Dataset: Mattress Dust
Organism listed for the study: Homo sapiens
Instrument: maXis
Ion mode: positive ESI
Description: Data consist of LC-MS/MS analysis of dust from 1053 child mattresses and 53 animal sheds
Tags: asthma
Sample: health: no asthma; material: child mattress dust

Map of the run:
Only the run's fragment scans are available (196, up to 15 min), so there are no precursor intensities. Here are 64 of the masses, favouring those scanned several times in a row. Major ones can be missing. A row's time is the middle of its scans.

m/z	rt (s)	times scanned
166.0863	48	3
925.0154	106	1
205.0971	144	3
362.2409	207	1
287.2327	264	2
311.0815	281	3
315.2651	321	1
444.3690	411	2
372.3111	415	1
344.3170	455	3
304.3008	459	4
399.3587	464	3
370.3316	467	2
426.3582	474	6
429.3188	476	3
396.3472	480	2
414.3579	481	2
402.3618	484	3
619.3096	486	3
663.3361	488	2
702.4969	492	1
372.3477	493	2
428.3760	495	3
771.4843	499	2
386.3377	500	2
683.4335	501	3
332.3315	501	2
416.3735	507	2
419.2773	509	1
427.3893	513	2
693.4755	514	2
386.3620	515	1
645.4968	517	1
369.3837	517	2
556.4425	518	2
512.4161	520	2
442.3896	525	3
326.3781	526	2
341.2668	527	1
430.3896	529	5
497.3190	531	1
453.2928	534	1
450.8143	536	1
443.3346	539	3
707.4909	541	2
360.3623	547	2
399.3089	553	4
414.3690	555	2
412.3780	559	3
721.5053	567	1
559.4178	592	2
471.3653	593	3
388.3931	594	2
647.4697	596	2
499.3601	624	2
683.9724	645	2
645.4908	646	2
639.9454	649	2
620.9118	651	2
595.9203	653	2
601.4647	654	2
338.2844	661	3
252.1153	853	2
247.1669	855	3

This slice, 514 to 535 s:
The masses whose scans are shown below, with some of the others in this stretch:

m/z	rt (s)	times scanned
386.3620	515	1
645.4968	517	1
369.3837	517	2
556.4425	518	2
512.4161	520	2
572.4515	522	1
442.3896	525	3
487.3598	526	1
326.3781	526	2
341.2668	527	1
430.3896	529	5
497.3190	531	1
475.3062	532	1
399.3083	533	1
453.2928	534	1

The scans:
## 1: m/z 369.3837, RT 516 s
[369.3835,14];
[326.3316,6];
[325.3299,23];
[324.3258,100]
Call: [M+H]+ of C23H48N2O; probably Stearamidopropyl dimethylamine, CCCCCCCCCCCCCCCCCC(=O)NCCCN(C)C or a near isomer. (p = 0.80). Likely class: Fatty Acyls.
Fragment ions:
m/z 324.3258 C21H42NO+ (C2H7N lost)
m/z 369.3835 C23H49N2O+ precursor

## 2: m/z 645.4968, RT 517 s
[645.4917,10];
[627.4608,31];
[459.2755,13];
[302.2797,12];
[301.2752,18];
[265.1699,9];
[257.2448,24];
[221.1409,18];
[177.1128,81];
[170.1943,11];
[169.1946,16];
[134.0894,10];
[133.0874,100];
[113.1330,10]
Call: Low-mass fragments fit 169.1946 C12H25+, 113.1330 C8H17+. Ranked ion formulas (unconfirmed): C35H70N2O6P+, score 0.15.

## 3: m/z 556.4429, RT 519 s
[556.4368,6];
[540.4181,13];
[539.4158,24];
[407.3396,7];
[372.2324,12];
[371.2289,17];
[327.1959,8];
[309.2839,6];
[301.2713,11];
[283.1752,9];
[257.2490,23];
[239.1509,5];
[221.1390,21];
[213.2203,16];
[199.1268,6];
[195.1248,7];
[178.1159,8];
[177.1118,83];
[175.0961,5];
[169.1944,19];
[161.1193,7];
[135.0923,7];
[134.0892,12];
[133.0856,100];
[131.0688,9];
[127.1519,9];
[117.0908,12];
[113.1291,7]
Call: [M+NH4]+ of C28H58O9; a weak lead is Octaethylene glycol monododecyl ether, CCCCCCCCCCCCOCCOCCOCCOCCOCCOCCOCCOCCO or something close to it. (p = 0.60). Likely class: Organooxygen compounds.
Fragment ions:
m/z 117.0908 C6H13O2+
m/z 131.0688 C6H11O3+
m/z 133.0856 C6H13O3+
m/z 169.1944 C12H25+
m/z 175.0961 C8H15O4+
m/z 177.1118 C8H17O4+
m/z 213.2203 C14H29O+
m/z 221.1390 C10H21O5+
m/z 257.2490 C16H33O2+
m/z 283.1752 C12H27O7+
m/z 301.2713 C18H37O3+
m/z 371.2289 C16H35O9+ (C12H27N lost)
m/z 539.4158 C28H59O9+ (NH3 lost)
m/z 556.4368 C28H62NO9+ precursor

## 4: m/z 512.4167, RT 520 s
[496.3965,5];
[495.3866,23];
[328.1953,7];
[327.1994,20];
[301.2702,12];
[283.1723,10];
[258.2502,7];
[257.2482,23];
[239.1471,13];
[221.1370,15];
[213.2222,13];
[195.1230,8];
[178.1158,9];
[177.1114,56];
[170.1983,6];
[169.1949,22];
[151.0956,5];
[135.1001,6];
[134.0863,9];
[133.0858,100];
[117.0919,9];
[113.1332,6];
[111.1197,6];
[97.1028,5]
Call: [M+NH4]+ of C26H54O8; a weak lead is Dodecylheptaglycol, CCCCCCCCCCCCOCCOCCOCCOCCOCCOCCOCCO or something close to it. (p = 0.64). Likely class: Organooxygen compounds.
Fragment ions:
m/z 97.1028 C7H13+
m/z 113.1332 C8H17+
m/z 117.0919 C6H13O2+
m/z 133.0858 C6H13O3+
m/z 135.1001 C6H15O3+
m/z 151.0956 C6H15O4+
m/z 169.1949 C12H25+
m/z 177.1114 C8H17O4+
m/z 195.1230 C8H19O5+
m/z 213.2222 C14H29O+
m/z 221.1370 C10H21O5+
m/z 239.1471 C10H23O6+
m/z 257.2482 C16H33O2+
m/z 283.1723 C12H27O7+
m/z 327.1994 C14H31O8+ (C12H27N lost)
m/z 328.1953 C13H30NO8+ (C13H28 lost)
m/z 495.3866 C26H55O8+ (NH3 lost)

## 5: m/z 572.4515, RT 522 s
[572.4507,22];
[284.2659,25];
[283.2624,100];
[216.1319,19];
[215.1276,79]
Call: Best ion formula, uncertain: C32H62NO7+. (p = 0.67).
Fragment ions:
m/z 215.1276 C11H19O4+
m/z 283.2624 C18H35O2+
m/z 572.4507 C32H62NO7+ precursor
Structure candidates for C32H62NO7 [M]+, most likely first:
14% CCCCCCCCCCCCCCCC(=O)OCC[N+](C)(CCO)CCOC(=O)CCCCCCCC(=O)O (in silico)
86% none of these

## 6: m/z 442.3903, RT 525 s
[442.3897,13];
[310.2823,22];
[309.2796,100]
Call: Best ion formula, uncertain: C26H52NO4+. This scan alone may not settle the call. (p = 0.87).
Fragment ions:
m/z 309.2796 C20H37O2+ (C6H15NO2 lost)
m/z 442.3897 C26H52NO4+ precursor

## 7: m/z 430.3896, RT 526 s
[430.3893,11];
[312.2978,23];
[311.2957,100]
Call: [M]+ of C25H52NO4; a weak lead is bis(2-hydroxyethyl)-methyl-(2-octadecanoyloxyethyl)azanium, CCCCCCCCCCCCCCCCCC(=O)OCC[N+](C)(CCO)CCO or something close to it. (p = 0.62).
Fragment ions:
m/z 311.2957 C20H39O2+ (C5H13NO2 lost)
m/z 430.3893 C25H52NO4+ precursor

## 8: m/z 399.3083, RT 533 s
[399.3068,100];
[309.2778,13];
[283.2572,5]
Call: [M+Na]+ of C21H44O5; a weak lead is 2-[2-[2-(2-tridecan-7-yloxyethoxy)ethoxy]ethoxy]ethanol, CCCCCCC(CCCCCC)OCCOCCOCCOCCO or something close to it. (p = 0.50) Likely class: Organooxygen compounds. This ion alone may not settle the call.

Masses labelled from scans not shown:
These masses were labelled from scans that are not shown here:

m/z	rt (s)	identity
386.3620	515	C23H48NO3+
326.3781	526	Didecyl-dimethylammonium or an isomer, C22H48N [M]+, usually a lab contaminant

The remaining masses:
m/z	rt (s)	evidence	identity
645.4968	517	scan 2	not assigned
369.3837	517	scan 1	likely Stearamidopropyl dimethylamine or an isomer, C23H48N2O [M+H]+, usually a lab contaminant
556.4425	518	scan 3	tentatively Octaethylene glycol monododecyl ether or an isomer, C28H58O9 [M+NH4]+, usually a lab contaminant
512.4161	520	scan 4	tentatively Dodecylheptaglycol or an isomer, C26H54O8 [M+NH4]+, usually a lab contaminant
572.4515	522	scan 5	tentatively C32H62NO7+
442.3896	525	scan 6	tentatively C26H52NO4+
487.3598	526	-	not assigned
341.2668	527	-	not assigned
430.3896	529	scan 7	tentatively bis(2-hydroxyethyl)-methyl-(2-octadecanoyloxyethyl)azanium or an isomer, C25H52NO4 [M]+, usually a lab contaminant
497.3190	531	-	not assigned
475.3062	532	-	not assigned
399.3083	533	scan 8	tentatively 2-[2-[2-(2-tridecan-7-yloxyethoxy)ethoxy]ethoxy]ethanol or an isomer, C21H44O5 [M+Na]+, usually a lab contaminant
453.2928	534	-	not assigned